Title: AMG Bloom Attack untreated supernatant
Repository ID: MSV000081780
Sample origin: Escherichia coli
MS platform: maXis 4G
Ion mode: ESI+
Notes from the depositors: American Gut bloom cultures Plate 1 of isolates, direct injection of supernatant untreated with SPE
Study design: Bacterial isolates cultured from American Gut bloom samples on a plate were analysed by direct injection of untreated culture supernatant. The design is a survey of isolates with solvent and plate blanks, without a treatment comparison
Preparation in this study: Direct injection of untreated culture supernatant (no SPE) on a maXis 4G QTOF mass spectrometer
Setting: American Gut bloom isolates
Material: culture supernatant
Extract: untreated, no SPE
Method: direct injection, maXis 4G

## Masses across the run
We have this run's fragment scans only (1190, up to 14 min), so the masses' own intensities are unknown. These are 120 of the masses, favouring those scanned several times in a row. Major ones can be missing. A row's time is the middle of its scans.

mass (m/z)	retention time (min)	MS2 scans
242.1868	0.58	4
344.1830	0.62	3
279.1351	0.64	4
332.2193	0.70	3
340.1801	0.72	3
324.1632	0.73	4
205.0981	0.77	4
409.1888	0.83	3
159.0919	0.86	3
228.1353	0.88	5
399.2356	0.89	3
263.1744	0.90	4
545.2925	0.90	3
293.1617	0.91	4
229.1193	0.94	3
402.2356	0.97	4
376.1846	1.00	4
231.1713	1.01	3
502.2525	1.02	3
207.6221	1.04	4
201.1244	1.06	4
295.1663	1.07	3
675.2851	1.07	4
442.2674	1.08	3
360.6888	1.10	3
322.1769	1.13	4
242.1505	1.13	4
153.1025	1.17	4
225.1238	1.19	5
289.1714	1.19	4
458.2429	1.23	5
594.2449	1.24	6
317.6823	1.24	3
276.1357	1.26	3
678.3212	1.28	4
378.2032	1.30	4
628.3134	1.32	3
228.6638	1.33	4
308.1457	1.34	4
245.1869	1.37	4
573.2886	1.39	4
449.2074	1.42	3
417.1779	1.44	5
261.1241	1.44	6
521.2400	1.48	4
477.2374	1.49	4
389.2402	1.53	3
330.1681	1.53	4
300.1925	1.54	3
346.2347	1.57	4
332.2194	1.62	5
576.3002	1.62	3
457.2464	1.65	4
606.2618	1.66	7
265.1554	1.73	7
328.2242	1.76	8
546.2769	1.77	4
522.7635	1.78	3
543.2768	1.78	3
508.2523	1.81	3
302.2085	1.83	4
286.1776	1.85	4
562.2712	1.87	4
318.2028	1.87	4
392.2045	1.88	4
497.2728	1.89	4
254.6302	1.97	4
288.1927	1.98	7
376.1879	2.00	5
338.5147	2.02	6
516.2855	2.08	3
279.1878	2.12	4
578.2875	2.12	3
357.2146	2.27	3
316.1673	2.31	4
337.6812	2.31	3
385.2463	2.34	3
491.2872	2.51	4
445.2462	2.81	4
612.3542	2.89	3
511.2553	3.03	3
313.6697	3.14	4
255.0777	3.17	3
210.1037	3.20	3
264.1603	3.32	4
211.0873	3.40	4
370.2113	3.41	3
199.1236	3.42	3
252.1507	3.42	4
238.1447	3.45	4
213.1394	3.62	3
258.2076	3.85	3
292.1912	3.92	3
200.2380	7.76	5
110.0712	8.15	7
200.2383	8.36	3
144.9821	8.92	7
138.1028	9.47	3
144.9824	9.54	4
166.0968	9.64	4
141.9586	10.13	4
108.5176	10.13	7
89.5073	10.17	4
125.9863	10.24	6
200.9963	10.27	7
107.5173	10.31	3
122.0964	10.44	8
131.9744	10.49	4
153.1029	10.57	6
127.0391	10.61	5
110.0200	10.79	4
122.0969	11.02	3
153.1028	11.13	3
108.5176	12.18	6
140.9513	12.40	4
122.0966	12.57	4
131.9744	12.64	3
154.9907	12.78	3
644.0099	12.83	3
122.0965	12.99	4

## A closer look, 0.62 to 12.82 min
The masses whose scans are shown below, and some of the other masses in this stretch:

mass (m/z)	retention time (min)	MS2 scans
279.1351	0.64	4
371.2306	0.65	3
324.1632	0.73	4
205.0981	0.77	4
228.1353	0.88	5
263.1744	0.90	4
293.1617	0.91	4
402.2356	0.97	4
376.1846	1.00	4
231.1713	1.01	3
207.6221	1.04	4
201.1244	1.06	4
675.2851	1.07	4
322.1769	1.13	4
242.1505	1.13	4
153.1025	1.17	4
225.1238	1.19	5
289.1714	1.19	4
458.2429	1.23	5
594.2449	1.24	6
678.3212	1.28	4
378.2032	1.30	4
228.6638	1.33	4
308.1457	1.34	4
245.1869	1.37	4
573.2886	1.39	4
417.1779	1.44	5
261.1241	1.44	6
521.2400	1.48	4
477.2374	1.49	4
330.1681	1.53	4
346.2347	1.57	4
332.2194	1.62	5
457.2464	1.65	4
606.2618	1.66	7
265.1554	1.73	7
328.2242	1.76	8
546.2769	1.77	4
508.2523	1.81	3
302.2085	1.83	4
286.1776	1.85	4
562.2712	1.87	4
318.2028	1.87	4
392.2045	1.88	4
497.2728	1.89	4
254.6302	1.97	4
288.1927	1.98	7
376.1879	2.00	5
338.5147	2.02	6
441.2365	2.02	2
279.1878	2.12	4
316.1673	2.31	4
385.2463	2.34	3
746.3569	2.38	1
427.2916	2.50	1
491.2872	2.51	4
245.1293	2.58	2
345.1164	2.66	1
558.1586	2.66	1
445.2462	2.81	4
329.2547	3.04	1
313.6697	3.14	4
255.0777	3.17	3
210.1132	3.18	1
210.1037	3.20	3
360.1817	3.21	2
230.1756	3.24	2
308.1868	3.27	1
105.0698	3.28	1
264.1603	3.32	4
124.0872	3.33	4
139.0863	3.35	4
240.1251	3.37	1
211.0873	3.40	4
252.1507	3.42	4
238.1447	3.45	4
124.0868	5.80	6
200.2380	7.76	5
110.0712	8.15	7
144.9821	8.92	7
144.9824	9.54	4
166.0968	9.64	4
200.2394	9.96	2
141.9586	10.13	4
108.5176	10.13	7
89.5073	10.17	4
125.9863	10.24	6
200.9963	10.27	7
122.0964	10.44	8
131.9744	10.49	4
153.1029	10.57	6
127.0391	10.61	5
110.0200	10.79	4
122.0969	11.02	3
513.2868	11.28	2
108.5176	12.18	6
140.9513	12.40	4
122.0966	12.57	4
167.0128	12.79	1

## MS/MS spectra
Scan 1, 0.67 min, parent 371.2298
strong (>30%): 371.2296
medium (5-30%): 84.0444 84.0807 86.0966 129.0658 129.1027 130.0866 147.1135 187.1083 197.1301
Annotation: Composition C17H31N4O5+; not identified further. Class: Polypeptides.
Chance of each structure: Pyroglutamylisoleucyllysine, CCC(C)C(NC(=O)C1CCC(=O)N1)C(=O)NC(CCCCN)C(=O)O as [M+H]+ (21%) | PyroGlu-Leu-Lys, CC(C)CC(NC(=O)C1CCC(=O)N1)C(=O)NC(CCCCN)C(=O)O as [M+H]+ (7%) | glutamylisoleucyllysine, CCC(C)C(NC(=O)C(N)CCC(=O)O)C(=O)NC(CCCCN)C(=O)O as [M+H-H2O]+ (4%) | glutamylleucyllysine, CC(C)CC(NC(=O)C(N)CCC(=O)O)C(=O)NC(CCCCN)C(=O)O as [M+H-H2O]+ (4%) | not listed (64%)
Peak formulas, by exact mass: m/z 371.2296 C17H31N4O5+ precursor | m/z 187.1083 C8H15N2O3+ | m/z 147.1135 C6H15N2O2+ | m/z 130.0866 C6H12NO2+ | m/z 129.1027 C6H13N2O+ | m/z 129.0658 C5H9N2O2+ | m/z 86.0966 C5H12N+ | m/z 84.0807 C5H10N+ | m/z 84.0444 C4H6NO+

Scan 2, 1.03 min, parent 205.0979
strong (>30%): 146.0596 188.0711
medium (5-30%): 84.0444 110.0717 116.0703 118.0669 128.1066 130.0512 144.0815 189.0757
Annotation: Likely formula C11H12N2O2 ([M+H]+, ion C11H13N2O2+).
Chance of each structure for C11H12N2O2 [M+H]+: Tryptophan, NC(Cc1c[nH]c2ccccc12)C(=O)O (35%) | not listed (65%)
Peak formulas, by exact mass: m/z 188.0711 C11H10NO2+ | m/z 146.0596 C9H8NO+ | m/z 144.0815 C10H10N+ | m/z 116.0703 C5H10NO2+ | m/z 84.0444 C4H6NO+

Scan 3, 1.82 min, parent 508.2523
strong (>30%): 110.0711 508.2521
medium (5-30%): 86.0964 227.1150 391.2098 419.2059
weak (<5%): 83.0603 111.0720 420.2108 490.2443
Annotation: Likely formula C22H33N7O7 ([M+H]+, ion C22H34N7O7+). Class: Polypeptides.
Chance of each structure for C22H33N7O7 [M+H]+: CCC(C)C(NC(=O)CNC(=O)C1CCC(=O)N1)C(=O)NC(Cc1cnc[nH]1)C(=O)NC(C)C(=O)O (in silico) (21%) | not listed (79%)
Peak formulas, by exact mass: m/z 508.2521 C22H34N7O7+ precursor | m/z 490.2443 C22H32N7O6+ | m/z 419.2059 C19H27N6O5+ | m/z 391.2098 C18H27N6O4+ | m/z 227.1150 C9H15N4O3+ | m/z 110.0711 C5H8N3+ | m/z 86.0964 C5H12N+ | m/z 83.0603 C4H7N2+

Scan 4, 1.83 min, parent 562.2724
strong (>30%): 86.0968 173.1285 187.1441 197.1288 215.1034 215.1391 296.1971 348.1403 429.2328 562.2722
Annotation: Likely formula C23H39N5O11 ([M+H]+, ion C23H40N5O11+). Class: Carboxylic acids and derivatives.
Peak formulas, by exact mass: m/z 562.2722 C23H40N5O11+ precursor | m/z 348.1403 C13H22N3O8+ | m/z 296.1971 C15H26N3O3+ | m/z 215.1391 C10H19N2O3+ | m/z 215.1034 C9H15N2O4+ | m/z 197.1288 C10H17N2O2+ | m/z 187.1441 C9H19N2O2+ | m/z 173.1285 C8H17N2O2+ | m/z 86.0968 C5H12N+

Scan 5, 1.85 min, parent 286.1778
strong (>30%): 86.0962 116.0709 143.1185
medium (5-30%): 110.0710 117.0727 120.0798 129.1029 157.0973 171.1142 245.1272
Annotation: Likely formula C13H23N3O4 ([M+H]+, ion C13H24N3O4+). Class: Carboxylic acids and derivatives.
Chance of each structure for C13H23N3O4 [M+H]+: Gly-Leu-Pro, CC(C)CC(NC(=O)CN)C(=O)N1CCCC1C(=O)O (26%) | Gly-Ile-Pro, CCC(C)C(NC(=O)CN)C(=O)N1CCCC1C(=O)O (11%) | CC(C)CC(N)C(=O)NCC(=O)N1CCCC1C(=O)O (5%) | not listed (58%)
Peak formulas, by exact mass: m/z 157.0973 C7H13N2O2+ | m/z 143.1185 C7H15N2O+ | m/z 129.1029 C6H13N2O+ | m/z 116.0709 C5H10NO2+ | m/z 110.0710 C5H8N3+ | m/z 86.0962 C5H12N+

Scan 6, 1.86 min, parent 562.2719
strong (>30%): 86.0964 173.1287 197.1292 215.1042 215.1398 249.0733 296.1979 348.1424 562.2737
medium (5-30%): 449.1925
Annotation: Likely formula C23H39N5O11 ([M+H]+, ion C23H40N5O11+). Class: Carboxylic acids and derivatives.
Peak formulas, by exact mass: m/z 562.2737 C23H40N5O11+ precursor | m/z 449.1925 C22H29N2O8+ | m/z 296.1979 C15H26N3O3+ | m/z 249.0733 C8H13N2O7+ | m/z 215.1398 C10H19N2O3+ | m/z 215.1042 C9H15N2O4+ | m/z 197.1292 C10H17N2O2+ | m/z 173.1287 C8H17N2O2+ | m/z 86.0964 C5H12N+

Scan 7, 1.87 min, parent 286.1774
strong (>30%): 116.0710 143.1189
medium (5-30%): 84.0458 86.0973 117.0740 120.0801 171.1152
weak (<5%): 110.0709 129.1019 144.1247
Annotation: Likely formula C13H23N3O4 ([M+H]+, ion C13H24N3O4+). Class: Carboxylic acids and derivatives.
Chance of each structure for C13H23N3O4 [M+H]+: Gly-Leu-Pro, CC(C)CC(NC(=O)CN)C(=O)N1CCCC1C(=O)O (26%) | Gly-Ile-Pro, CCC(C)C(NC(=O)CN)C(=O)N1CCCC1C(=O)O (11%) | CC(C)CC(N)C(=O)NCC(=O)N1CCCC1C(=O)O (5%) | not listed (58%)
Peak formulas, by exact mass: m/z 143.1189 C7H15N2O+ | m/z 129.1019 C6H13N2O+ | m/z 120.0801 C8H10N+ | m/z 116.0710 C5H10NO2+ | m/z 110.0709 C5H8N3+ | m/z 86.0973 C5H12N+

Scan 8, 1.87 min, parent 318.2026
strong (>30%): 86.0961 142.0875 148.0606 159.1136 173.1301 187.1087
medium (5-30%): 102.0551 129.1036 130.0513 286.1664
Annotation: Likely formula C14H27N3O5 ([M+H]+, ion C14H28N3O5+).
Peak formulas, by exact mass: m/z 187.1087 C8H15N2O3+ | m/z 159.1136 C7H15N2O2+ | m/z 148.0606 C5H10NO4+ | m/z 102.0551 C4H8NO2+ | m/z 86.0961 C5H12N+

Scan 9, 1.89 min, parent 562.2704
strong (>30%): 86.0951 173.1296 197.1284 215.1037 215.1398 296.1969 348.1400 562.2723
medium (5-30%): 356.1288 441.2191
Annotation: Likely formula C23H39N5O11 ([M+H]+, ion C23H40N5O11+). Class: Carboxylic acids and derivatives.
Peak formulas, by exact mass: m/z 562.2723 C23H40N5O11+ precursor | m/z 441.2191 C16H33N4O10+ | m/z 356.1288 C11H22N3O10+ | m/z 348.1400 C13H22N3O8+ | m/z 296.1969 C15H26N3O3+ | m/z 215.1398 C10H19N2O3+ | m/z 215.1037 C9H15N2O4+ | m/z 197.1284 C10H17N2O2+ | m/z 173.1296 C8H17N2O2+

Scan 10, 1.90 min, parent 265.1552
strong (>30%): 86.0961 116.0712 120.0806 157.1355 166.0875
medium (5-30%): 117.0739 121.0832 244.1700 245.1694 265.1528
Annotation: Likely formula C14H20N2O3 ([M+H]+, ion C14H21N2O3+). Class: Carboxylic acids and derivatives.
Peak formulas, by exact mass: m/z 265.1528 C14H21N2O3+ precursor | m/z 166.0875 C9H12NO2+ | m/z 120.0806 C8H10N+ | m/z 116.0712 C5H10NO2+ | m/z 86.0961 C5H12N+

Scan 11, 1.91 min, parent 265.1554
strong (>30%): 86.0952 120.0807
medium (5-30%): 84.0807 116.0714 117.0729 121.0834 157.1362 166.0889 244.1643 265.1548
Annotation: Likely formula C14H20N2O3 ([M+H]+, ion C14H21N2O3+). Class: Carboxylic acids and derivatives.
Peak formulas, by exact mass: m/z 265.1548 C14H21N2O3+ precursor | m/z 120.0807 C8H10N+ | m/z 116.0714 C5H10NO2+ | m/z 84.0807 C5H10N+

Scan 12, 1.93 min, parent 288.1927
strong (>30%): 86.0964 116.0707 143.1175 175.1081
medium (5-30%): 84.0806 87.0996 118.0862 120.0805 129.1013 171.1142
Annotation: Likely formula C13H25N3O4 ([M+H]+, ion C13H26N3O4+). Class: Polypeptides.
Chance of each structure for C13H25N3O4 [M+H]+: Leu-Gly-Val, CC(C)CC(N)C(=O)NCC(=O)NC(C(=O)O)C(C)C (28%) | Ile-Gly-Val, CCC(C)C(N)C(=O)NCC(=O)NC(C(=O)O)C(C)C (17%) | not listed (55%)
Peak formulas, by exact mass: m/z 175.1081 C7H15N2O3+ | m/z 143.1175 C7H15N2O+ | m/z 120.0805 C8H10N+ | m/z 118.0862 C5H12NO2+ | m/z 116.0707 C5H10NO2+ | m/z 86.0964 C5H12N+ | m/z 84.0806 C5H10N+

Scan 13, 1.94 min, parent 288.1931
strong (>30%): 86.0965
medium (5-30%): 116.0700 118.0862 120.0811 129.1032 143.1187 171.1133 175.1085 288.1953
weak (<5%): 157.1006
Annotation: Likely formula C13H25N3O4 ([M+H]+, ion C13H26N3O4+). Class: Polypeptides.
Chance of each structure for C13H25N3O4 [M+H]+: Leu-Gly-Val, CC(C)CC(N)C(=O)NCC(=O)NC(C(=O)O)C(C)C (28%) | Ile-Gly-Val, CCC(C)C(N)C(=O)NCC(=O)NC(C(=O)O)C(C)C (17%) | not listed (55%)
Peak formulas, by exact mass: m/z 288.1953 C13H26N3O4+ precursor | m/z 175.1085 C7H15N2O3+ | m/z 171.1133 C8H15N2O2+ | m/z 157.1006 C12H13+ | m/z 143.1187 C7H15N2O+ | m/z 129.1032 C6H13N2O+ | m/z 120.0811 C8H10N+ | m/z 118.0862 C5H12NO2+ | m/z 116.0700 C5H10NO2+ | m/z 86.0965 C5H12N+

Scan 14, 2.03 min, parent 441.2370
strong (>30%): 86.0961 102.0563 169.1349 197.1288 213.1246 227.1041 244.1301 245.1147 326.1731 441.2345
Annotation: Likely formula C20H32N4O7 ([M+H]+, ion C20H33N4O7+).
Peak formulas, by exact mass: m/z 245.1147 C10H17N2O5+ | m/z 244.1301 C10H18N3O4+ | m/z 227.1041 C10H15N2O4+ | m/z 213.1246 C10H17N2O3+ | m/z 197.1288 C10H17N2O2+ | m/z 86.0961 C5H12N+

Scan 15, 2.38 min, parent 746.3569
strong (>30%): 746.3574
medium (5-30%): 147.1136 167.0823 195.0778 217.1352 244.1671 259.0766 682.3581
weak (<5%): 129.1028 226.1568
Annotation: Likely formula C35H51N7O9S ([M+H]+, ion C35H52N7O9S+). Class: Polypeptides.
Chance of each structure for C35H51N7O9S [M+H]+: CS(=O)CCC(NC(=O)C1CCC(=O)N1)C(=O)N1CCCC1C(=O)NC(Cc1ccccc1)C(=O)N1CCCC1C(=O)NC(CCCCN)C(=O)O (in silico) (21%) | not listed (79%)
Peak formulas, by exact mass: m/z 746.3574 C35H52N7O9S+ precursor | m/z 195.0778 C9H11N2O3+ | m/z 167.0823 C8H11N2O2+ | m/z 147.1136 C6H15N2O2+ | m/z 129.1028 C6H13N2O+

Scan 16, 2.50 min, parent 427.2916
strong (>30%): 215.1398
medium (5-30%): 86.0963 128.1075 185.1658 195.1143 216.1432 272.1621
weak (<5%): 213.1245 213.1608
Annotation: Likely formula C21H38N4O5 ([M+H]+, ion C21H39N4O5+). Class: Polypeptides.
Peak formulas, by exact mass: m/z 215.1398 C10H19N2O3+ | m/z 213.1608 C11H21N2O2+ | m/z 213.1245 C10H17N2O3+ | m/z 185.1658 C10H21N2O+ | m/z 128.1075 C7H14NO+ | m/z 86.0963 C5H12N+

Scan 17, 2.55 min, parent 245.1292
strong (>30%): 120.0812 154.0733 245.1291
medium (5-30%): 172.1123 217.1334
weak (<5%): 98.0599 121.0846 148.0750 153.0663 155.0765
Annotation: Composition C14H17N2O2+; not identified further. Class: Carboxylic acids and derivatives.
Peak formulas, by exact mass: m/z 245.1291 C14H17N2O2+ precursor | m/z 217.1334 C13H17N2O+ | m/z 172.1123 C12H14N+ | m/z 154.0733 C7H10N2O2+• | m/z 153.0663 C7H9N2O2+ | m/z 148.0750 C9H10NO+ | m/z 120.0812 C8H10N+ | m/z 98.0599 C5H8NO+

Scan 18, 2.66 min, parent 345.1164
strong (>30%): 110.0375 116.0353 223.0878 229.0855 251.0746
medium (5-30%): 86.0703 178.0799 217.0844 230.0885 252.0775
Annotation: Low-mass fragments fit 116.0353 C4H6NO3+, 86.0703 C3H8N3+. Formula: undetermined. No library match.

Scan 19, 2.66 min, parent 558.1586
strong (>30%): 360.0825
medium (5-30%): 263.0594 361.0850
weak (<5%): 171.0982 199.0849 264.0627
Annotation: Candidate ion formulas, none certain: C25H29NNaO12+ 0.24. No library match.

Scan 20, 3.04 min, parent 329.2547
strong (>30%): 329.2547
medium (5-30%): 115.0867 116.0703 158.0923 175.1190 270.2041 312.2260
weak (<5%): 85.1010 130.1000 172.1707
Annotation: Likely formula C16H32N4O3 ([M+H]+, ion C16H33N4O3+). Class: Carboxylic acids and derivatives.
Chance of each structure for C16H32N4O3 [M+H]+: C10:0 N-Acyl Arginine, CCCCCCCCCC(=O)NC(CCCNC(=N)N)C(=O)O (in silico) (19%) | not listed (81%)
Peak formulas, by exact mass: m/z 329.2547 C16H33N4O3+ precursor | m/z 175.1190 C6H15N4O2+ | m/z 172.1707 C10H22NO+ | m/z 158.0923 C6H12N3O2+ | m/z 116.0703 C5H10NO2+ | m/z 115.0867 C5H11N2O+ | m/z 85.1010 C6H13+

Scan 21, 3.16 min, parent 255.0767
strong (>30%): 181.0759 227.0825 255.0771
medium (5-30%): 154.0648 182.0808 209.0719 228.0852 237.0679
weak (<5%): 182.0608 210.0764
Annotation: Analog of 11-Hydroxycanthin-6-one (O=c1cccc2c1c1cc[nH]c3ccc(=O)n2c31); mass difference +18.0106, +H2O. 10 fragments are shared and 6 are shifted. Ion formula C14H11N2O3+. The scaffold is a hypothesis.
Peak formulas, by exact mass: m/z 255.0771 C14H11N2O3+ precursor | m/z 227.0825 C13H11N2O2+ | m/z 209.0719 C13H9N2O+ | m/z 182.0608 C12H8NO+ | m/z 181.0759 C12H9N2+ | m/z 154.0648 C11H8N+

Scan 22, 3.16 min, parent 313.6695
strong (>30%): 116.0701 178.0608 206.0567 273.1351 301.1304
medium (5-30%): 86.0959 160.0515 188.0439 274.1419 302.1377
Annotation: Low-mass fragments fit 86.0959 C5H12N+. Formula: undetermined. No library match.

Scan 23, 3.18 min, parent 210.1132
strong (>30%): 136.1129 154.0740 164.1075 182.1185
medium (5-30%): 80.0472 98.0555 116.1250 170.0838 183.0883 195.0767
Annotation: Composition C11H16NO3+; not identified further.

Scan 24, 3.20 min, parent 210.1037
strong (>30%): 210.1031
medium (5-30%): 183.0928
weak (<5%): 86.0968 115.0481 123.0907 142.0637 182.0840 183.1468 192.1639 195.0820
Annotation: [M+H]+ of C13H11N3; best candidate, uncertain: Proflavine, Nc1ccc2cc3ccc(N)cc3nc2c1.

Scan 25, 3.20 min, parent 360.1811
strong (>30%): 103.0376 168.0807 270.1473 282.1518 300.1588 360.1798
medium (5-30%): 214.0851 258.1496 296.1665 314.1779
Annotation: Likely formula C20H25NO5 ([M+H]+, ion C20H26NO5+).
Peak formulas, by exact mass: m/z 300.1588 C18H22NO3+ | m/z 296.1665 C19H22NO2+ | m/z 270.1473 C17H20NO2+ | m/z 258.1496 C16H20NO2+ | m/z 214.0851 C13H12NO2+ | m/z 168.0807 C12H10N+

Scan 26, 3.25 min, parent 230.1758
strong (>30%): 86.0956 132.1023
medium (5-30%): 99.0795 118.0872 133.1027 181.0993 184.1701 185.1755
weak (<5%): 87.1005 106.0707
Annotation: Likely formula C12H23NO3 ([M+H]+, ion C12H24NO3+). Class: Carboxylic acids and derivatives.
Peak formulas, by exact mass: m/z 184.1701 C11H22NO+ | m/z 132.1023 C6H14NO2+ | m/z 118.0872 C5H12NO2+ | m/z 99.0795 C6H11O+ | m/z 86.0956 C5H12N+

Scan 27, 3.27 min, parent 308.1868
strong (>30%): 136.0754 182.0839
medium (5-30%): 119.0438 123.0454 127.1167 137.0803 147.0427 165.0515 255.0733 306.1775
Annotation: Composition C17H26NO4+; not identified further. A better scan would help confirm this.

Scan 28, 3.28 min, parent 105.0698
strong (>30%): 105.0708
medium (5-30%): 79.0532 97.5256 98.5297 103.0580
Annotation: Composition C8H9+; not identified further. A better scan would help confirm this.

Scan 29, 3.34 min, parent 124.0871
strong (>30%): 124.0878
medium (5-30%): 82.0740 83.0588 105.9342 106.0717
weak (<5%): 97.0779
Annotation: Composition C6H10N3+; not identified further.

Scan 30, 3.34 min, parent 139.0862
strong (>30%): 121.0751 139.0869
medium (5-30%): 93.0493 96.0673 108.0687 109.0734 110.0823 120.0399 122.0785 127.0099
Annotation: Likely formula C7H10N2O ([M+H]+, ion C7H11N2O+). A better scan would help confirm this.
Chance of each structure for C7H10N2O [M+H]+: (5-cyclopropyl-1H-imidazol-2-yl)methanol, OCc1ncc(C2CC2)[nH]1 (14%) | 3-(2-methyl-1H-imidazol-5-yl)prop-2-en-1-ol, Cc1ncc(C=CCO)[nH]1 (5%) | 2-(2-methylidene-1H-pyrazin-3-yl)ethanol, C=C1NC=CN=C1CCO (3%) | not listed (78%)
Peak formulas, by exact mass: m/z 139.0869 C7H11N2O+ precursor | m/z 121.0751 C7H9N2+ | m/z 108.0687 C6H8N2+•

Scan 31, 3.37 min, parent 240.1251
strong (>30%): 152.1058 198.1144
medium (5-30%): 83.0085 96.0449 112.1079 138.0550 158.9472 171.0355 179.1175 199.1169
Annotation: Ion formula probably C12H18NO4+. A better scan would help confirm this.

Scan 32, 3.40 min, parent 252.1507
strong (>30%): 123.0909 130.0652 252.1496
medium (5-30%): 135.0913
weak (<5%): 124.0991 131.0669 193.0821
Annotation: Likely formula C16H17N3 ([M+H]+, ion C16H18N3+).
Peak formulas, by exact mass: m/z 252.1496 C16H18N3+ precursor | m/z 135.0913 C8H11N2+ | m/z 130.0652 C9H8N+ | m/z 123.0909 C7H11N2+

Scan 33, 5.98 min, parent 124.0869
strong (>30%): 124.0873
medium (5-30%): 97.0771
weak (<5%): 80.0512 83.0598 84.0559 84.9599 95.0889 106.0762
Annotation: Composition C6H10N3+; not identified further.
Peak formulas, by exact mass: m/z 124.0873 C6H10N3+ precursor | m/z 97.0771 C5H9N2+ | m/z 84.0559 C3H6N3+ | m/z 83.0598 C4H7N2+

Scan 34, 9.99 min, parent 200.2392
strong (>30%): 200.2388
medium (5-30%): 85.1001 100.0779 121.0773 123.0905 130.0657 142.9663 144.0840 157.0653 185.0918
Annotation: Ion formula probably C13H30N+. A better scan would help confirm this.

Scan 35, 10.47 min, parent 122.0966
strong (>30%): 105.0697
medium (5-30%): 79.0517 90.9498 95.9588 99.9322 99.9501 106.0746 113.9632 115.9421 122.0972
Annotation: Composition C8H12N+; not identified further. Class: Benzene and substituted derivatives.
Peak formulas, by exact mass: m/z 122.0972 C8H12N+ precursor | m/z 105.0697 C8H9+

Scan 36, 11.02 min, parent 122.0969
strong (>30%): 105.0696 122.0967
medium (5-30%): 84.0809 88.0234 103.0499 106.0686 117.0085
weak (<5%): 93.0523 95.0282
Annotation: Composition C8H12N+; not identified further. Class: Benzene and substituted derivatives.
Peak formulas, by exact mass: m/z 122.0967 C8H12N+ precursor | m/z 105.0696 C8H9+ | m/z 84.0809 C5H10N+

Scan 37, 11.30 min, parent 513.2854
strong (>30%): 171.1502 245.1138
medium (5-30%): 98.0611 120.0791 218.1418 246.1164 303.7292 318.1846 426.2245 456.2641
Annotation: Low-mass fragments fit 171.1502 C9H19N2O+, 98.0611 C5H8NO+. Formula: undetermined. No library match.

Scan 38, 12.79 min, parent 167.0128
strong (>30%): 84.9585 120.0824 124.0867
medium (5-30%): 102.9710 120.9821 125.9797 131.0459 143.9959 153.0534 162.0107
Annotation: Reads as calcium adduct ion (CaC5H7N2O2+). A better scan would help confirm this.

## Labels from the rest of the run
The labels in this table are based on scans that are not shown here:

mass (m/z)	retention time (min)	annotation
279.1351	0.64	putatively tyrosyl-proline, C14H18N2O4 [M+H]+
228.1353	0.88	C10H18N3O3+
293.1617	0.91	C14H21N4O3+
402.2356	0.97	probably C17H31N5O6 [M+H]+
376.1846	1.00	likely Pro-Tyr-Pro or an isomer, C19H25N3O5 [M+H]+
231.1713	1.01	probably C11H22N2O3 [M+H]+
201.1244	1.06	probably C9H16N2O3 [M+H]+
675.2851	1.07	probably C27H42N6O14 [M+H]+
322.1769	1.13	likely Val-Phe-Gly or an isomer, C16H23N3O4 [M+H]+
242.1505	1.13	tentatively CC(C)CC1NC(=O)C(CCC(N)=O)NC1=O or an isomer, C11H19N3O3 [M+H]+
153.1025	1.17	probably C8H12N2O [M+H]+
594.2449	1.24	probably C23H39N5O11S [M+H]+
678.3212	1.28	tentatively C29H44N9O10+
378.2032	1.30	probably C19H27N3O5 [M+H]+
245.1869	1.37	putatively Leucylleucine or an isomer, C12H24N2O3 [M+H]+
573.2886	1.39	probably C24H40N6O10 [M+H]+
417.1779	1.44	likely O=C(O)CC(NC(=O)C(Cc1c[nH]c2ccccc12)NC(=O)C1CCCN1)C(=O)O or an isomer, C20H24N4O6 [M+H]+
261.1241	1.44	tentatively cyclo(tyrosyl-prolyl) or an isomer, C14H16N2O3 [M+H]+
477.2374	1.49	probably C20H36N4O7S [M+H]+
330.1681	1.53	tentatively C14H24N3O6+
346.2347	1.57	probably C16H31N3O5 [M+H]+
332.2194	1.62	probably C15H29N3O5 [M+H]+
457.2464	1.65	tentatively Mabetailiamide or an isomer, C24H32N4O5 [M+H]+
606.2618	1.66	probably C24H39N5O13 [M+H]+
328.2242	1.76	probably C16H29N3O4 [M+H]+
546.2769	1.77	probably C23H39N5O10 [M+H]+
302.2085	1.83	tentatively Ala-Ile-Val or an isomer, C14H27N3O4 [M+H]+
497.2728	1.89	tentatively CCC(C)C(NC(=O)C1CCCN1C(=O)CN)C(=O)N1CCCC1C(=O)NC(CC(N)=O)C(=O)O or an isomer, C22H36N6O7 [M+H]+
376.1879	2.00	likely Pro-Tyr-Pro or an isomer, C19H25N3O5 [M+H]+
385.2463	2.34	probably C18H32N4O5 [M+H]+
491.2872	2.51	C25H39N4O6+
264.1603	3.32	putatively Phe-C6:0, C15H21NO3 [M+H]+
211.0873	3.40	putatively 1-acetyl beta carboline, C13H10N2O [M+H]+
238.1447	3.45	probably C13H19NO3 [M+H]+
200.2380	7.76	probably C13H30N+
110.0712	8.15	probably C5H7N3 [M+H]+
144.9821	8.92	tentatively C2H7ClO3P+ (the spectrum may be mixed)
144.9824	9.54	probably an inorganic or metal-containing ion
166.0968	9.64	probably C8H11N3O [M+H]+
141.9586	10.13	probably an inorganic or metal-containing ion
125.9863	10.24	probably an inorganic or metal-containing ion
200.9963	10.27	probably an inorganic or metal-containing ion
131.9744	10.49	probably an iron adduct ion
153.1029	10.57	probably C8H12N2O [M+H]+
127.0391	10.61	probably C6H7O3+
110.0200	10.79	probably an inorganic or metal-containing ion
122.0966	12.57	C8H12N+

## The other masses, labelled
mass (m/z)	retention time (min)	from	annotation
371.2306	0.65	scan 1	C17H31N4O5+
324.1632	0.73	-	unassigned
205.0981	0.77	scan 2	probably C11H12N2O2 [M+H]+
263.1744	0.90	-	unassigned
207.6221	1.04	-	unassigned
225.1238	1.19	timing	probably [M+H-NH3]+ of the molecule that gives 242.1505 (tentatively CC(C)CC1NC(=O)C(CCC(N)=O)NC1=O or an isomer)
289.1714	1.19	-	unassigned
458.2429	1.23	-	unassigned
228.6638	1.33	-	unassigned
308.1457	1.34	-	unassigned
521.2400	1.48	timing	probably [2M+H]+ of the molecule that gives 261.1241 (tentatively cyclo(tyrosyl-prolyl) or an isomer)
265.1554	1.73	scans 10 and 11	probably C14H20N2O3 [M+H]+
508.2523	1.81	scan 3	probably C22H33N7O7 [M+H]+
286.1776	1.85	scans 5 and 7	probably C13H23N3O4 [M+H]+
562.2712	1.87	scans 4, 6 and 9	probably C23H39N5O11 [M+H]+
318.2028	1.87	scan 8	probably C14H27N3O5 [M+H]+
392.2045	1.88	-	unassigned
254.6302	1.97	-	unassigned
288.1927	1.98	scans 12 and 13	probably C13H25N3O4 [M+H]+
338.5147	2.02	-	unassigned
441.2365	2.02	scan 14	probably C20H32N4O7 [M+H]+
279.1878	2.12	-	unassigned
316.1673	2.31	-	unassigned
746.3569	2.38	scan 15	probably C35H51N7O9S [M+H]+
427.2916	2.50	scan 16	probably C21H38N4O5 [M+H]+
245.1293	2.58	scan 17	C14H17N2O2+
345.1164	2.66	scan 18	unassigned
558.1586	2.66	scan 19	unassigned
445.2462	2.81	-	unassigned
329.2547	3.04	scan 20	probably C16H32N4O3 [M+H]+
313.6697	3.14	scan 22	unassigned
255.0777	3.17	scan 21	C14H11N2O3+
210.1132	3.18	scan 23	probably C11H16NO3+
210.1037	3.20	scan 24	tentatively Proflavine, C13H11N3 [M+H]+
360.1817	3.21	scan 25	probably C20H25NO5 [M+H]+
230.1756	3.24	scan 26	probably C12H23NO3 [M+H]+
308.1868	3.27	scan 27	probably C17H26NO4+
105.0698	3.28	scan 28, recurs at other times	probably C8H9+ (perhaps background, or a peak's tail)
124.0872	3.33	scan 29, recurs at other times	probably C6H10N3+ (perhaps background, or a peak's tail)
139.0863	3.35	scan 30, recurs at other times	probably C7H10N2O [M+H]+ (perhaps background, or a peak's tail)
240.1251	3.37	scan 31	tentatively C12H18NO4+
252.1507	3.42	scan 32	probably C16H17N3 [M+H]+
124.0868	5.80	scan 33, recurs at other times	C6H10N3+ (perhaps background, or a peak's tail)
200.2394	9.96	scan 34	tentatively C13H30N+
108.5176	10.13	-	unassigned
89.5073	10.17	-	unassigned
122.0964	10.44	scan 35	C8H12N+
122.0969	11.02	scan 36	C8H12N+
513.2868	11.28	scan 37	unassigned
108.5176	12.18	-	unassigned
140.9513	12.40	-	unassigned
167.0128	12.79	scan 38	probably a calcium adduct ion

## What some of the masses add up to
- At 1.13 min, 2 masses probably come from one molecule, tentatively CC(C)CC1NC(=O)C(CCC(N)=O)NC1=O or an isomer (C11H19N3O3): 242.1505 [M+H]+ and 225.1238 [M+H-NH3]+.
- At 1.44 min, 2 masses probably come from one molecule, tentatively cyclo(tyrosyl-prolyl) or an isomer (C14H16N2O3): 261.1241 [M+H]+ and 521.2400 [2M+H]+.